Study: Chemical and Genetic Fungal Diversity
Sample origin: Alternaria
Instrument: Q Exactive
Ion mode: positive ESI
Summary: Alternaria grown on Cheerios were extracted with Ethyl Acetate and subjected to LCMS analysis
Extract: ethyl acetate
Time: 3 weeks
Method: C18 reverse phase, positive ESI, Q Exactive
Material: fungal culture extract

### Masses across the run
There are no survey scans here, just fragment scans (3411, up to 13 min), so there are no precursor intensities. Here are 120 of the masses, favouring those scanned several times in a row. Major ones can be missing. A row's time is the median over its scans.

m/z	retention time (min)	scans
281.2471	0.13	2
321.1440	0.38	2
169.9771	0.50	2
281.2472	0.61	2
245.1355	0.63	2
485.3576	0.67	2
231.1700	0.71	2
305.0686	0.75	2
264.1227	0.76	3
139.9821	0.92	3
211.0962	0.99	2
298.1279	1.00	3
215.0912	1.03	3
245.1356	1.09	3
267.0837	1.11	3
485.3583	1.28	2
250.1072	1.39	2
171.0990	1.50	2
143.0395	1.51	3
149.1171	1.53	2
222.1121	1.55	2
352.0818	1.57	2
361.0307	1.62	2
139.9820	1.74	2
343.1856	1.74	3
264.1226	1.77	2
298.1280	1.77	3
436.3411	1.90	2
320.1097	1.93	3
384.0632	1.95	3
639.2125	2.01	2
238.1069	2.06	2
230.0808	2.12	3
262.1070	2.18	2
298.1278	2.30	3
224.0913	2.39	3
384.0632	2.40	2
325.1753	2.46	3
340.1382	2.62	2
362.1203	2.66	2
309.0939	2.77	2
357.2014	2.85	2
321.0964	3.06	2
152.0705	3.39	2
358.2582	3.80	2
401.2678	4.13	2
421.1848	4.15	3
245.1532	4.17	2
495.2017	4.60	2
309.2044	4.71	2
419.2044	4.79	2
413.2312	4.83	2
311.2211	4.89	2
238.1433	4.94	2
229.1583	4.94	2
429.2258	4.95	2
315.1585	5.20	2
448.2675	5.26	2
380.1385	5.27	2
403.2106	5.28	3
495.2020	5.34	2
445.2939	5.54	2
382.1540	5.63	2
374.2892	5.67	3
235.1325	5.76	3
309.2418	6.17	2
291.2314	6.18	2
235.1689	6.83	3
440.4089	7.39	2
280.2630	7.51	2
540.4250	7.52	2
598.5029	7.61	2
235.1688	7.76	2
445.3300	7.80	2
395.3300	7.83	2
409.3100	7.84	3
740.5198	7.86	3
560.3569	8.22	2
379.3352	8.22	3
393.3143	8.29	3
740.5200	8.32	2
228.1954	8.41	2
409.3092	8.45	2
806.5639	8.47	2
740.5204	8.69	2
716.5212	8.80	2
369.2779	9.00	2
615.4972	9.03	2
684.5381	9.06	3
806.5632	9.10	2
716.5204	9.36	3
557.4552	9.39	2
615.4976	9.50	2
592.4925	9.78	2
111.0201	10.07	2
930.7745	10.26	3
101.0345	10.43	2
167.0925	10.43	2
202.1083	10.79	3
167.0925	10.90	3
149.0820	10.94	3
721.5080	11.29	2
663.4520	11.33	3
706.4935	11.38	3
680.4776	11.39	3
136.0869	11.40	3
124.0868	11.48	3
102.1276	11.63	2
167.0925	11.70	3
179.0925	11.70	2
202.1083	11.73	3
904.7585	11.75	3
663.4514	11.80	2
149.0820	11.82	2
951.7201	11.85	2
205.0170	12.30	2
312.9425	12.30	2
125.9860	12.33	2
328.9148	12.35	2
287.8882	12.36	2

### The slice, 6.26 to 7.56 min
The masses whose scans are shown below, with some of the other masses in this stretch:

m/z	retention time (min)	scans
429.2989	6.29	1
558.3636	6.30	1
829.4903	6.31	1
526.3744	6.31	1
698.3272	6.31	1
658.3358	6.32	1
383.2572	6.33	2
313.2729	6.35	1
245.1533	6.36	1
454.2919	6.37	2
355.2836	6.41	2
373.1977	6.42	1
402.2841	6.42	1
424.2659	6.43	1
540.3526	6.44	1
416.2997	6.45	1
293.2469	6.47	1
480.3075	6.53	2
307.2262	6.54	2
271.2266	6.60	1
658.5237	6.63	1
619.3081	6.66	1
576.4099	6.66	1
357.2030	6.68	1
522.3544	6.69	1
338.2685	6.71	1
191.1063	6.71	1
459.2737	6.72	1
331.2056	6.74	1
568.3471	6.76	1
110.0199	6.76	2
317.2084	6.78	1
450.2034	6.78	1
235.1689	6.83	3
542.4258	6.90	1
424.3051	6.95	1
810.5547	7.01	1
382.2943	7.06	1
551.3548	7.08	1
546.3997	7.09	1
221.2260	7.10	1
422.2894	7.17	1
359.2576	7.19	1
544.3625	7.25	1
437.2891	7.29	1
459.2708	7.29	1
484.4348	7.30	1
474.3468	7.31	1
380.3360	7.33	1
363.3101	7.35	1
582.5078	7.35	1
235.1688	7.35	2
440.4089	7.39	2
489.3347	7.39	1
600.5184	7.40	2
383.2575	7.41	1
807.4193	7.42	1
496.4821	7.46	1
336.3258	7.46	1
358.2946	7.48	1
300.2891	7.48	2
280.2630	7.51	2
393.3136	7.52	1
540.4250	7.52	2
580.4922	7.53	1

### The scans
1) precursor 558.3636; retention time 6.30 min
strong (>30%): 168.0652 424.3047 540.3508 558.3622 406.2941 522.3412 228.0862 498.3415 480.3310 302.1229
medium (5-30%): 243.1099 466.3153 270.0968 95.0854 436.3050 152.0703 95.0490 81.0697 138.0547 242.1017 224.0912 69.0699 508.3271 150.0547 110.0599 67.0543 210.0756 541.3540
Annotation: Ion formula C29H52NO9+; adduct and structure open.
Annotated peaks:
  558.3622: C29H52NO9+ precursor
  540.3508: C29H50NO8+ (loss of H2O)
  522.3412: C29H48NO7+ (loss of 2 H2O)
  508.3271: C28H46NO7+
  498.3415: C27H48NO7+ (loss of C2H4O2)
  480.3310: C27H46NO6+ (loss of C2H6O3)
  466.3153: C26H44NO6+ (loss of C3H8O3)
  436.3050: C25H42NO5+ (loss of C4H10O4)
  424.3047: C24H42NO5+ (loss of C5H10O4)
  406.2941: C24H40NO4+ (loss of C5H12O5)
  302.1229: C13H20NO7+
  270.0968: C12H16NO6+
  243.1099: C11H17NO5+•
  242.1017: C11H16NO5+
  228.0862: C10H14NO5+
  224.0912: C11H14NO4+
  210.0756: C10H12NO4+
  168.0652: C8H10NO3+
  152.0703: C8H10NO2+
  150.0547: C8H8NO2+
  138.0547: C7H8NO2+
  110.0599: C6H8NO+
  95.0854: C7H11+
  95.0490: C6H7O+
  81.0697: C6H9+
  69.0699: C5H9+
  67.0543: C5H7+

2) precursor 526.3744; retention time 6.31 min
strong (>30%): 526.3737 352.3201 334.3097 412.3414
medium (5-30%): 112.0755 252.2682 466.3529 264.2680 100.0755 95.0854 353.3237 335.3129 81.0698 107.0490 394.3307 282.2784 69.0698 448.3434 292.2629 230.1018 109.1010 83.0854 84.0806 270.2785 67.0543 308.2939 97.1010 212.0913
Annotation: Neutral losses: C2H4O2 to 466.3529. Small ions: 112.0755 C6H10NO+, 109.1010 C8H13+, 107.0490 C7H7O+, 100.0755 C5H10NO+, 97.1010 C7H13+, 95.0854 C7H11+, 84.0806 C5H10N+, 83.0854 C6H11+, 81.0698 C6H9+, 69.0698 C5H9+, 67.0543 C5H7+. Formula candidates: C29H52NO7+ 0.11. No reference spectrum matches.

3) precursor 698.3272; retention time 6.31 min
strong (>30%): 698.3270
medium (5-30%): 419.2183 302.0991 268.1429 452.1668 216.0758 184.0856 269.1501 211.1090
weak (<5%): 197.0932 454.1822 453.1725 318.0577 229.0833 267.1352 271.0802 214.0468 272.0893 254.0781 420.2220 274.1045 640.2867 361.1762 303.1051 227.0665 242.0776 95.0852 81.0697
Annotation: Small ions: 95.0852 C7H11+, 81.0697 C6H9+. Formula candidates: C34H53NO12P+ 0.10. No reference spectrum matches.

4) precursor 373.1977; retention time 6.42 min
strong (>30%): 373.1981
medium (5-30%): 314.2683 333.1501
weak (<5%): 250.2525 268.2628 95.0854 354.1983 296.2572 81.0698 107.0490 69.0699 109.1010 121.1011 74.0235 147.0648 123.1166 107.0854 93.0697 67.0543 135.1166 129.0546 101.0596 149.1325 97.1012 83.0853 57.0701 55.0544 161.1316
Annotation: Ion formula probably C20H30NaO5+.
Annotated peaks:
  373.1981: C20H30NaO5+ precursor
  161.1316: C12H17+
  149.1325: C11H17+
  147.0648: C6H11O4+
  135.1166: C10H15+
  129.0546: C6H9O3+
  123.1166: C9H15+
  109.1010: C8H13+
  107.0854: C8H11+
  107.0490: C7H7O+
  101.0596: C5H9O2+
  97.1012: C7H13+
  95.0854: C7H11+
  93.0697: C7H9+
  83.0853: C6H11+
  81.0698: C6H9+
  69.0699: C5H9+
  67.0543: C5H7+
  57.0701: C4H9+
  55.0544: C4H7+

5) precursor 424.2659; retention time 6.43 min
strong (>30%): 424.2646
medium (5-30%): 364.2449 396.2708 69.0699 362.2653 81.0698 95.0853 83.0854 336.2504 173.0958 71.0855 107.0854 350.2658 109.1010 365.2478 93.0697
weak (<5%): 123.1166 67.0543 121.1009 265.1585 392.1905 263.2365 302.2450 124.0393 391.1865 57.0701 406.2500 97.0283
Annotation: C21H39NNaO6+; most likely C21H39NO6 as [M+Na]+. No structure assigned.
Annotated peaks:
  424.2646: C21H39NNaO6+ precursor
  396.2708: C20H39NNaO5+ (loss of CO)
  364.2449: C19H35NNaO4+ (loss of C2H4O2)
  362.2653: C20H37NNaO3+ (loss of CH2O3)
  350.2658: C19H37NNaO3+ (loss of C2H2O3)
  336.2504: C18H35NNaO3+ (loss of C3H4O3)
  302.2450: C18H33NNaO+ (loss of C3H6O5)
  263.2365: C18H31O+ (loss of C3H8NNaO5)
  173.0958: C12H13O+
  124.0393: C6H6NO2+
  123.1166: C9H15+
  109.1010: C8H13+
  107.0854: C8H11+
  97.0283: C5H5O2+
  95.0853: C7H11+
  93.0697: C7H9+
  83.0854: C6H11+
  81.0698: C6H9+
  71.0855: C5H11+
  69.0699: C5H9+
  67.0543: C5H7+
  57.0701: C4H9+

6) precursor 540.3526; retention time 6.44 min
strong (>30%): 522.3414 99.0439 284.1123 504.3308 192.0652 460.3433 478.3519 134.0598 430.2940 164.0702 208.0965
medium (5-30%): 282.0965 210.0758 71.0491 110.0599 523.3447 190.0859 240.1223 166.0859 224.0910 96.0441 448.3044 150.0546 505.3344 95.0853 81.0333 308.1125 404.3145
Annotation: Ion formula probably C29H50NO8+.
Annotated peaks:
  522.3414: C29H48NO7+ (loss of H2O)
  504.3308: C29H46NO6+ (loss of 2 H2O)
  478.3519: C28H48NO5+ (loss of CH2O3)
  448.3044: C26H42NO5+ (loss of C3H8O3)
  430.2940: C26H40NO4+
  404.3145: C25H42NO3+ (loss of C4H8O5)
  284.1123: C13H18NO6+
  282.0965: C13H16NO6+
  240.1223: C12H18NO4+
  224.0910: C11H14NO4+
  210.0758: C10H12NO4+
  208.0965: C11H14NO3+
  192.0652: C10H10NO3+
  190.0859: C11H12NO2+
  166.0859: C9H12NO2+
  164.0702: C9H10NO2+
  150.0546: C8H8NO2+
  134.0598: C8H8NO+
  110.0599: C6H8NO+
  99.0439: C5H7O2+
  96.0441: C5H6NO+
  95.0853: C7H11+
  81.0333: C5H5O+
  71.0491: C4H7O+

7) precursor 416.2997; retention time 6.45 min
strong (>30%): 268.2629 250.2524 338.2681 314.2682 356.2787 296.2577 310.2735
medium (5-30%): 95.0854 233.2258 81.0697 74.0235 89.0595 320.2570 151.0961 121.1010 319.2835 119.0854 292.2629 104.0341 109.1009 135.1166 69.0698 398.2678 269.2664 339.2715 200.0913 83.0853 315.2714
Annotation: C22H42NO6+; most likely C22H41NO6 as [M+H]+. No structure assigned.
Annotated peaks:
  356.2787: C20H38NO4+ (loss of C2H4O2)
  338.2681: C20H36NO3+ (loss of C2H6O3)
  320.2570: C20H34NO2+
  319.2835: C18H39O4+ (loss of C4H3NO2)
  314.2682: C18H36NO3+ (loss of C4H6O3)
  310.2735: C19H36NO2+ (loss of C3H6O4)
  296.2577: C18H34NO2+ (loss of C4H8O4)
  292.2629: C19H34NO+ (loss of C3H8O5)
  268.2629: C17H34NO+ (loss of C5H8O5)
  250.2524: C17H32N+ (loss of C5H10O6)
  233.2258: C17H29+ (loss of C5H13NO6)
  200.0913: C9H14NO4+
  151.0961: C6H15O4+
  135.1166: C10H15+
  119.0854: C9H11+
  109.1009: C8H13+
  104.0341: C3H6NO3+
  95.0854: C7H11+
  83.0853: C6H11+
  81.0697: C6H9+
  74.0235: C2H4NO2+
  69.0698: C5H9+

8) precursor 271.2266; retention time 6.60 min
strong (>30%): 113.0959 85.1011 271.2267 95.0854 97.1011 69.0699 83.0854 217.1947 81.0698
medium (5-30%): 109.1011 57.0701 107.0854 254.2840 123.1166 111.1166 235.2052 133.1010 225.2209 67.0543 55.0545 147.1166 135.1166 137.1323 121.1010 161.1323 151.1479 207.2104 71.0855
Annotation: C16H31O3+; most likely C16H30O3 as [M+H]+. No structure assigned.
Annotated peaks:
  271.2267: C16H31O3+ precursor
  235.2052: C16H27O+ (loss of 2 H2O)
  225.2209: C15H29O+ (loss of CH2O2)
  217.1947: C16H25+ (loss of 3 H2O)
  207.2104: C15H27+ (loss of CH2O2 + H2O)
  151.1479: C11H19+ (loss of C5H12O3)
  147.1166: C11H15+
  137.1323: C10H17+ (loss of C6H14O3)
  135.1166: C10H15+
  133.1010: C10H13+
  123.1166: C9H15+ (loss of C7H16O3)
  113.0959: C7H13O+ (loss of C9H18O2)
  111.1166: C8H15+ (loss of C8H16O3)
  109.1011: C8H13+ (loss of C8H18O3)
  107.0854: C8H11+
  97.1011: C7H13+ (loss of C9H18O3)
  95.0854: C7H11+ (loss of C9H20O3)
  85.1011: C6H13+ (loss of C10H18O3)
  83.0854: C6H11+ (loss of C10H20O3)
  81.0698: C6H9+ (loss of C10H22O3)
  71.0855: C5H11+
  69.0699: C5H9+
  67.0543: C5H7+
  57.0701: C4H9+
  55.0545: C4H7+

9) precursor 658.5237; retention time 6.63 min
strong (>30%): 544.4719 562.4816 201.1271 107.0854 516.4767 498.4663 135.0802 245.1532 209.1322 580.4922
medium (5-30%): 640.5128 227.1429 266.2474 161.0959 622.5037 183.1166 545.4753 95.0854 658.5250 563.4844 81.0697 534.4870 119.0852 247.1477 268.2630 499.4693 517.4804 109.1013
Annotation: C37H72NO8+; most likely C37H71NO8 as [M+H]+. No structure assigned.
Annotated peaks:
  658.5250: C37H72NO8+ precursor
  640.5128: C37H70NO7+ (loss of H2O)
  622.5037: C37H68NO6+ (loss of 2 H2O)
  580.4922: C35H66NO5+ (loss of C2H6O3)
  562.4816: C35H64NO4+
  544.4719: C35H62NO3+
  534.4870: C34H64NO3+ (loss of C3H8O5)
  516.4767: C34H62NO2+
  498.4663: C34H60NO+
  268.2630: C17H34NO+
  266.2474: C17H32NO+
  247.1477: C19H19+
  245.1532: C16H21O2+
  227.1429: C16H19O+
  209.1322: C16H17+
  201.1271: C14H17O+
  183.1166: C14H15+
  161.0959: C11H13O+
  135.0802: C9H11O+
  119.0852: C9H11+
  109.1013: C8H13+
  107.0854: C8H11+
  95.0854: C7H11+
  81.0697: C6H9+

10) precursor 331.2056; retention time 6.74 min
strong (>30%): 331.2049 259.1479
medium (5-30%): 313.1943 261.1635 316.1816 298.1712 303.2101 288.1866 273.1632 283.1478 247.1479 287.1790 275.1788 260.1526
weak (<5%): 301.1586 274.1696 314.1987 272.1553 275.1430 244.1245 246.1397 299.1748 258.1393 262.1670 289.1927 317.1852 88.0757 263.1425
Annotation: Ion formula probably C24H27O+.
Annotated peaks:
  331.2049: C24H27O+ precursor
  316.1816: C23H24O+•
  313.1943: C24H25+ (loss of H2O)
  303.2101: C23H27+ (loss of CO)
  301.1586: C22H21O+ (loss of C2H6)
  298.1712: C23H22+•
  288.1866: C22H24+•
  287.1790: C22H23+ (loss of C2H4O)
  283.1478: C22H19+
  275.1788: C21H23+ (loss of C3H4O)
  275.1430: C20H19O+ (loss of C4H8)
  273.1632: C21H21+ (loss of C3H6O)
  272.1553: C21H20+•
  263.1425: C19H19O+ (loss of C5H8)
  261.1635: C20H21+ (loss of C4H6O)
  259.1479: C20H19+ (loss of C4H8O)
  258.1393: C20H18+•
  247.1479: C19H19+ (loss of C5H8O)
  246.1397: C19H18+•
  244.1245: C19H16+•

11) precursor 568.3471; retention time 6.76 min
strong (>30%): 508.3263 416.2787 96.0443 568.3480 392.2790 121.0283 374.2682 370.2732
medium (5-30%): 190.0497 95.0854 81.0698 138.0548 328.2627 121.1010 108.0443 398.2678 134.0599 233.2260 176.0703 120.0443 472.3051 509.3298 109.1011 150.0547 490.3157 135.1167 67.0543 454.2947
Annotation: Ion formula C30H50NO9+; adduct and structure open.
Annotated peaks:
  568.3480: C30H50NO9+ precursor
  508.3263: C28H46NO7+ (loss of C2H4O2)
  490.3157: C28H44NO6+ (loss of C2H6O3)
  472.3051: C28H42NO5+
  454.2947: C28H40NO4+
  416.2787: C25H38NO4+ (loss of C5H12O5)
  392.2790: C23H38NO4+ (loss of C7H12O5)
  374.2682: C23H36NO3+ (loss of C7H14O6)
  370.2732: C24H36NO2+ (loss of C6H14O7)
  328.2627: C22H34NO+
  233.2260: C17H29+
  190.0497: C10H8NO3+
  176.0703: C10H10NO2+
  150.0547: C8H8NO2+
  138.0548: C7H8NO2+
  135.1167: C10H15+
  134.0599: C8H8NO+
  121.0283: C7H5O2+
  120.0443: C7H6NO+
  109.1011: C8H13+
  108.0443: C6H6NO+
  96.0443: C5H6NO+
  95.0854: C7H11+
  81.0698: C6H9+
  67.0543: C5H7+

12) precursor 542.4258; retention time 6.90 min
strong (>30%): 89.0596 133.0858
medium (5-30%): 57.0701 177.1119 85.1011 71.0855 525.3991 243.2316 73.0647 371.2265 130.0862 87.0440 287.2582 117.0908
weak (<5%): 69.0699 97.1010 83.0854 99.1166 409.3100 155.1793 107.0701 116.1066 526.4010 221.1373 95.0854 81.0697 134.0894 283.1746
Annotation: Ion formula C27H60NO9+; adduct and structure open.
Annotated peaks:
  525.3991: C27H57O9+ (loss of NH3)
  371.2265: C16H35O9+ (loss of C11H25N)
  287.2582: C17H35O3+
  243.2316: C15H31O2+
  177.1119: C8H17O4+
  133.0858: C6H13O3+
  117.0908: C6H13O2+
  97.1010: C7H13+
  89.0596: C4H9O2+
  87.0440: C4H7O2+
  85.1011: C6H13+
  83.0854: C6H11+
  73.0647: C4H9O+
  71.0855: C5H11+
  69.0699: C5H9+
  57.0701: C4H9+

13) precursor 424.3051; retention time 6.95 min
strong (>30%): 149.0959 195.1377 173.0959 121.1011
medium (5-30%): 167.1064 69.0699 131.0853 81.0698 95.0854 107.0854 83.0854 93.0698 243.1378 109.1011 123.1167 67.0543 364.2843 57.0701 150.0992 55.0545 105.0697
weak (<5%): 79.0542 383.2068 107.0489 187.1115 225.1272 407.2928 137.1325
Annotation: C24H42NO5+; most likely C24H38O5 as [M+NH4]+. No structure assigned. This scan alone may not settle the call.
Annotated peaks:
  364.2843: C22H38NO3+ (loss of C2H4O2)
  225.1272: C16H17O+
  195.1377: C12H19O2+
  187.1115: C13H15O+
  173.0959: C12H13O+
  167.1064: C10H15O2+
  149.0959: C10H13O+
  137.1325: C10H17+
  131.0853: C10H11+
  123.1167: C9H15+
  109.1011: C8H13+
  107.0854: C8H11+
  107.0489: C7H7O+
  105.0697: C8H9+
  95.0854: C7H11+
  93.0698: C7H9+
  83.0854: C6H11+
  81.0698: C6H9+
  79.0542: C6H7+
  69.0699: C5H9+
  67.0543: C5H7+
  57.0701: C4H9+
  55.0545: C4H7+

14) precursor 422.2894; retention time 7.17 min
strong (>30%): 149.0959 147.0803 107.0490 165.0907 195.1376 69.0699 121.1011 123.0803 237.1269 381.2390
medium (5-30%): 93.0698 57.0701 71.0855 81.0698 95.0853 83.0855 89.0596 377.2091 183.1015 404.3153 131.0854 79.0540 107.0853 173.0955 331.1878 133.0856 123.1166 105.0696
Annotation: Ion formula probably C24H40NO5+.
Annotated peaks:
  195.1376: C12H19O2+
  183.1015: C10H15O3+
  173.0955: C12H13O+
  165.0907: C10H13O2+
  149.0959: C10H13O+
  147.0803: C10H11O+
  131.0854: C10H11+
  123.1166: C9H15+
  123.0803: C8H11O+
  107.0853: C8H11+
  107.0490: C7H7O+
  105.0696: C8H9+
  95.0853: C7H11+
  93.0698: C7H9+
  83.0855: C6H11+
  81.0698: C6H9+
  79.0540: C6H7+
  71.0855: C5H11+
  69.0699: C5H9+
  57.0701: C4H9+

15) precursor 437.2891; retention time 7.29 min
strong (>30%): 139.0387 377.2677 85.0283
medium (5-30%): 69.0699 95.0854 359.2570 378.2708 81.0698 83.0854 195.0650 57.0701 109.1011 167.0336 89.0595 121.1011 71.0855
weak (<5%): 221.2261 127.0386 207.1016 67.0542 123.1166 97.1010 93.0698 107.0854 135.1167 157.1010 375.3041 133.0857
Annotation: C25H41O6+; most likely C25H40O6 as [M+H]+. No structure assigned.
Annotated peaks:
  377.2677: C23H37O4+ (loss of C2H4O2)
  359.2570: C23H35O3+ (loss of C2H6O3)
  221.2261: C16H29+
  207.1016: C12H15O3+
  195.0650: C10H11O4+
  167.0336: C8H7O4+
  139.0387: C7H7O3+
  127.0386: C6H7O3+
  123.1166: C9H15+
  109.1011: C8H13+
  97.1010: C7H13+
  95.0854: C7H11+
  93.0698: C7H9+
  85.0283: C4H5O2+
  83.0854: C6H11+
  81.0698: C6H9+
  71.0855: C5H11+
  69.0699: C5H9+
  67.0542: C5H7+
  57.0701: C4H9+

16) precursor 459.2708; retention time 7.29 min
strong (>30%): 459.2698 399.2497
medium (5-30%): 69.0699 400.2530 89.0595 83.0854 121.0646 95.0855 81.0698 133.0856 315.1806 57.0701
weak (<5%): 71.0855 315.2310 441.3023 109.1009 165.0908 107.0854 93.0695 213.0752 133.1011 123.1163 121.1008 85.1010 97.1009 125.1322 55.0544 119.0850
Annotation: Elutes with scan 15, and the two masses fit one molecule, C25H40O6, as [M+H]+ there and [M+Na]+ here. That would make the ion C25H40NaO6+.
Annotated peaks:
  459.2698: C25H40NaO6+ precursor
  399.2497: C23H36NaO4+ (loss of C2H4O2)
  315.2310: C21H31O2+ (loss of C4H9NaO4)
  315.1806: C16H27O6+ (loss of C9H13Na)
  213.0752: C10H13O5+
  165.0908: C10H13O2+
  121.0646: C8H9O+
  109.1009: C8H13+
  107.0854: C8H11+
  95.0855: C7H11+
  93.0695: C7H9+
  83.0854: C6H11+
  81.0698: C6H9+
  71.0855: C5H11+
  69.0699: C5H9+
  57.0701: C4H9+

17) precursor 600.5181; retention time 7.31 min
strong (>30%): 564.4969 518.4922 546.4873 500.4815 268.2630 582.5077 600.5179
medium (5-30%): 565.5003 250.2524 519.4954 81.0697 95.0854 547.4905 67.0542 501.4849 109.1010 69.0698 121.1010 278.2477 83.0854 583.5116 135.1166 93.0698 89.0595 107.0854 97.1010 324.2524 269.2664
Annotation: C35H70NO6+; most likely C35H69NO6 as [M+H]+. No structure assigned.
Annotated peaks:
  600.5179: C35H70NO6+ precursor
  582.5077: C35H68NO5+ (loss of H2O)
  564.4969: C35H66NO4+ (loss of 2 H2O)
  546.4873: C35H64NO3+ (loss of 3 H2O)
  518.4922: C34H64NO2+
  500.4815: C34H62NO+
  324.2524: C19H34NO3+
  278.2477: C18H32NO+
  268.2630: C17H34NO+
  250.2524: C17H32N+
  135.1166: C10H15+
  109.1010: C8H13+
  107.0854: C8H11+
  97.1010: C7H13+
  95.0854: C7H11+
  93.0698: C7H9+
  83.0854: C6H11+
  81.0697: C6H9+
  69.0698: C5H9+
  67.0542: C5H7+

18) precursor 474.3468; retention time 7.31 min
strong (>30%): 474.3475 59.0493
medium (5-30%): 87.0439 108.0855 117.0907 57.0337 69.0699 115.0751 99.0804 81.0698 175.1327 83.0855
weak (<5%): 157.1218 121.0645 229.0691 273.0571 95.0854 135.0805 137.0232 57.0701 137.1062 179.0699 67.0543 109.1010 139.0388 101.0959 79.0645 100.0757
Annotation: Small ions: 157.1218 C9H17O2+, 121.0645 C8H9O+, 117.0907 C6H13O2+, 115.0751 C6H11O2+, 99.0804 C6H11O+, 95.0854 C7H11+, 87.0439 C4H7O2+, 83.0855 C6H11+, 81.0698 C6H9+, 69.0699 C5H9+, 59.0493 C3H7O+, 57.0337 C3H5O+. No confident formula. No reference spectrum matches.

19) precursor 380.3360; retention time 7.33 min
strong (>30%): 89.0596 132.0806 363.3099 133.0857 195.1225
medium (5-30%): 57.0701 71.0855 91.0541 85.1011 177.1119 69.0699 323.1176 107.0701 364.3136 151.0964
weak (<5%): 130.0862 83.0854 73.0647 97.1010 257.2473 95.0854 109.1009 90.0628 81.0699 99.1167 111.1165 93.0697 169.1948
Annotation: Likely 3,6,9,12-Tetraoxatetracosan-1-ol, CCCCCCCCCCCCOCCOCCOCCOCCO or a close isomer (C20H42O5, [M+NH4]+). Likely class: Organooxygen compounds.
Annotated peaks:
  363.3099: C20H43O5+ (loss of NH3)
  195.1225: C8H19O5+ (loss of C12H27N)
  151.0964: C6H15O4+
  107.0701: C4H11O3+
  91.0541: C7H7+
  85.1011: C6H13+
  83.0854: C6H11+
  71.0855: C5H11+
  69.0699: C5H9+
  57.0701: C4H9+

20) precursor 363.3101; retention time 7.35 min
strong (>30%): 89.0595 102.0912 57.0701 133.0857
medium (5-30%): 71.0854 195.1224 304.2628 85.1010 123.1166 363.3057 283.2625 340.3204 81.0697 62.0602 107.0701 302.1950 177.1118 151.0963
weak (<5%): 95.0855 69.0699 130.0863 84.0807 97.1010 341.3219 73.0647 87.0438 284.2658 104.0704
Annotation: Elutes with scan 19, and the two masses fit one molecule, C20H42O5, as [M+NH4]+ there and [M+H]+ here. That would make the ion C20H43O5+.
Annotated peaks:
  363.3057: C20H43O5+ precursor
  283.2625: C18H35O2+
  195.1224: C8H19O5+ (loss of C12H24)
  151.0963: C6H15O4+
  123.1166: C9H15+
  107.0701: C4H11O3+
  97.1010: C7H13+
  95.0855: C7H11+
  85.1010: C6H13+
  81.0697: C6H9+
  71.0854: C5H11+
  69.0699: C5H9+
  57.0701: C4H9+

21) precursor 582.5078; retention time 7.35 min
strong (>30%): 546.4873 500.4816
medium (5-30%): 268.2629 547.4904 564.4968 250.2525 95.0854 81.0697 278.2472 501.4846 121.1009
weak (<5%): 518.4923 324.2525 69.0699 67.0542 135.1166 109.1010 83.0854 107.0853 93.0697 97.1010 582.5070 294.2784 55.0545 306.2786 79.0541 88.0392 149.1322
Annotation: Appears at about the same time as scan 17, and together they fit one molecule, C35H69NO6, as [M+H]+ there and [M+H-H2O]+ here. That would make the ion C35H68NO5+.
Annotated peaks:
  582.5070: C35H68NO5+ precursor
  564.4968: C35H66NO4+ (loss of H2O)
  546.4873: C35H64NO3+ (loss of 2 H2O)
  518.4923: C34H64NO2+ (loss of CH2O2 + H2O)
  500.4816: C34H62NO+
  324.2525: C19H34NO3+
  278.2472: C18H32NO+
  268.2629: C17H34NO+
  250.2525: C17H32N+
  95.0854: C7H11+
  81.0697: C6H9+
  69.0699: C5H9+
  67.0542: C5H7+

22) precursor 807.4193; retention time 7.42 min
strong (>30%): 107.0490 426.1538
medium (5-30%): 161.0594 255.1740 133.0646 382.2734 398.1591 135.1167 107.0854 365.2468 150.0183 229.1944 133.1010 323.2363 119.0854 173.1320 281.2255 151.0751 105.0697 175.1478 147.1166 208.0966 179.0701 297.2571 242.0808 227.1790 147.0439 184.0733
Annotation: Small ions: 173.1320 C13H17+, 147.1166 C11H15+, 135.1167 C10H15+, 133.1010 C10H13+, 119.0854 C9H11+, 107.0854 C8H11+, 107.0490 C7H7O+, 105.0697 C8H9+. No confident formula. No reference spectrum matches.

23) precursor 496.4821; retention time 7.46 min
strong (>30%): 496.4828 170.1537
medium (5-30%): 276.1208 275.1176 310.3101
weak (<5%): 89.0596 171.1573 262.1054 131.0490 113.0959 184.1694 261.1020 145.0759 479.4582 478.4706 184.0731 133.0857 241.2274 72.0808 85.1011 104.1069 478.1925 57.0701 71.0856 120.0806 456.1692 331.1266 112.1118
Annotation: C30H62N3O2+; most likely C30H61N3O2 as [M+H]+. No structure assigned. Likely class: Fatty Acyls. This scan alone may not settle the call.
Annotated peaks:
  496.4828: C30H62N3O2+ precursor
  310.3101: C20H40NO+ (loss of C10H22N2O)
  170.1537: C10H20NO+
  131.0490: C9H7O+

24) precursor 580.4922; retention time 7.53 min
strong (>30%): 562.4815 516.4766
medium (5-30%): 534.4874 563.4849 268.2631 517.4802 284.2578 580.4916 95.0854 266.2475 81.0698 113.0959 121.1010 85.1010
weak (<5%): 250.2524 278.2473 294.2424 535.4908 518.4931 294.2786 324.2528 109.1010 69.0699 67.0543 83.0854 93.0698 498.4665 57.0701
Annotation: Ion formula C35H66NO5+; adduct and structure open.
Annotated peaks:
  580.4916: C35H66NO5+ precursor
  562.4815: C35H64NO4+ (loss of H2O)
  534.4874: C34H64NO3+ (loss of CH2O2)
  516.4766: C34H62NO2+ (loss of CH2O2 + H2O)
  294.2424: C18H32NO2+
  284.2578: C17H34NO2+
  278.2473: C18H32NO+
  268.2631: C17H34NO+
  266.2475: C17H32NO+
  250.2524: C17H32N+
  113.0959: C7H13O+
  95.0854: C7H11+
  85.1010: C6H13+
  81.0698: C6H9+

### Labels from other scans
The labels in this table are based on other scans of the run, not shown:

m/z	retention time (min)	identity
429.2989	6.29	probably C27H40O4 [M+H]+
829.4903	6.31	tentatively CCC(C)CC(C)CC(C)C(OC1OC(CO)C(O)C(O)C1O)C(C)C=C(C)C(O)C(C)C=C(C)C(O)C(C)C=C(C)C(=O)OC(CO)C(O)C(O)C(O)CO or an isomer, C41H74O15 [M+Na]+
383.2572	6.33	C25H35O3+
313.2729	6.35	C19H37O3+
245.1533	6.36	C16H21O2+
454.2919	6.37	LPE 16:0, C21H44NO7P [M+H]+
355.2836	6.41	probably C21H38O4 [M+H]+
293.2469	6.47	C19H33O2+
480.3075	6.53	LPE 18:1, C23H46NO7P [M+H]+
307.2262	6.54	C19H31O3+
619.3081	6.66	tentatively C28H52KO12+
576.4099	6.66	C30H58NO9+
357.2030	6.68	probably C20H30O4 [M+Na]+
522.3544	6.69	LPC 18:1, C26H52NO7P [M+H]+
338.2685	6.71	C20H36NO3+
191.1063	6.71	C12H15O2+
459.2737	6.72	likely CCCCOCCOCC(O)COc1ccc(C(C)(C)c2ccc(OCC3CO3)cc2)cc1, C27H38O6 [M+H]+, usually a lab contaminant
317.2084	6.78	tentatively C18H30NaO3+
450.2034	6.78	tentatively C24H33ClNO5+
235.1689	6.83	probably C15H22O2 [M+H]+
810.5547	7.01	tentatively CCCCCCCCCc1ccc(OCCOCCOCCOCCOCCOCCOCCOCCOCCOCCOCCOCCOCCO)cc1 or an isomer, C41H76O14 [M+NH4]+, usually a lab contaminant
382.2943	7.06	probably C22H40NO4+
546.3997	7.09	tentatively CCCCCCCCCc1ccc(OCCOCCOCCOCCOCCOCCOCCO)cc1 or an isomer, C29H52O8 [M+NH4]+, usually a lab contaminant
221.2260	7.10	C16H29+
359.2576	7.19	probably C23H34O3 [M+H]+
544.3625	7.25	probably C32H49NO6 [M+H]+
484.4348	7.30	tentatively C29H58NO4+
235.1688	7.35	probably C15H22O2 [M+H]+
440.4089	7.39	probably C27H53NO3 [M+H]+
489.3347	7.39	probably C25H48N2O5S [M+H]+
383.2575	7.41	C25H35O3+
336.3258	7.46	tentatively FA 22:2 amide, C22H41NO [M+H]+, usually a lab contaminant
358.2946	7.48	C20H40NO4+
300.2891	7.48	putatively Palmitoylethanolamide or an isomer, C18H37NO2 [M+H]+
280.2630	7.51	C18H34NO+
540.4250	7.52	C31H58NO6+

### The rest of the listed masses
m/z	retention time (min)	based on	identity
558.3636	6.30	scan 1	C29H52NO9+
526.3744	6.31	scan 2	unlabelled
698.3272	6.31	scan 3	unlabelled
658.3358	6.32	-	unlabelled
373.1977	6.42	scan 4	tentatively C20H30NaO5+
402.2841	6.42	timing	probably [M+H]+ of the molecule that gives 424.2659 (C21H39NO6)
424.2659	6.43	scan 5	probably C21H39NO6 [M+Na]+
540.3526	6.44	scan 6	tentatively C29H50NO8+
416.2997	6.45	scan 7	probably C22H41NO6 [M+H]+
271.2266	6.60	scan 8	probably C16H30O3 [M+H]+
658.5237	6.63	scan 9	probably C37H71NO8 [M+H]+
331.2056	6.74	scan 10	tentatively C24H27O+
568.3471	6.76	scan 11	C30H50NO9+
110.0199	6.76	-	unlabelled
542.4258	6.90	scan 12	C27H60NO9+
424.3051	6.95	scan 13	probably C24H38O5 [M+NH4]+
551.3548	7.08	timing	probably [M+Na]+ of the molecule that gives 546.3997 (tentatively CCCCCCCCCc1ccc(OCCOCCOCCOCCOCCOCCOCCO)cc1 or an isomer), usually a lab contaminant
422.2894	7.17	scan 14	tentatively C24H40NO5+
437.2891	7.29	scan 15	probably C25H40O6 [M+H]+
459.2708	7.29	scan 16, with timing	probably [M+Na]+ of the molecule that gives 437.2891 (C25H40O6)
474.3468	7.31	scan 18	unlabelled
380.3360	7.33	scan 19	likely 3,6,9,12-Tetraoxatetracosan-1-ol or an isomer, C20H42O5 [M+NH4]+, usually a lab contaminant
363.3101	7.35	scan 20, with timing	probably [M+H]+ of the molecule that gives 380.3360 (likely 3,6,9,12-Tetraoxatetracosan-1-ol or an isomer), usually a lab contaminant
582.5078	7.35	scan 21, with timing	probably [M+H-H2O]+ of the molecule that gives 600.5184 (C35H69NO6)
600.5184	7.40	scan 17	probably C35H69NO6 [M+H]+
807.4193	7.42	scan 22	unlabelled
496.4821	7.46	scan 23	probably C30H61N3O2 [M+H]+
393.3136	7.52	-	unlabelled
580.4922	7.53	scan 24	C35H66NO5+

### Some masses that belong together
- At 6.43 min, 2 masses probably come from one molecule, C21H39NO6: 424.2659 [M+Na]+ and 402.2841 [M+H]+.
- At 7.09 min, 2 masses probably come from one molecule, tentatively CCCCCCCCCc1ccc(OCCOCCOCCOCCOCCOCCOCCO)cc1 or an isomer (C29H52O8), usually a lab contaminant: 546.3997 [M+NH4]+ and 551.3548 [M+Na]+.
- At 7.29 min, 2 masses probably come from one molecule, C25H40O6: 437.2891 [M+H]+ and 459.2708 [M+Na]+.
- At 7.33 min, 2 masses probably come from one molecule, likely 3,6,9,12-Tetraoxatetracosan-1-ol or an isomer (C20H42O5), usually a lab contaminant: 380.3360 [M+NH4]+ and 363.3101 [M+H]+.
- At 7.40 min, 2 masses probably come from one molecule, C35H69NO6: 600.5184 [M+H]+ and 582.5078 [M+H-H2O]+.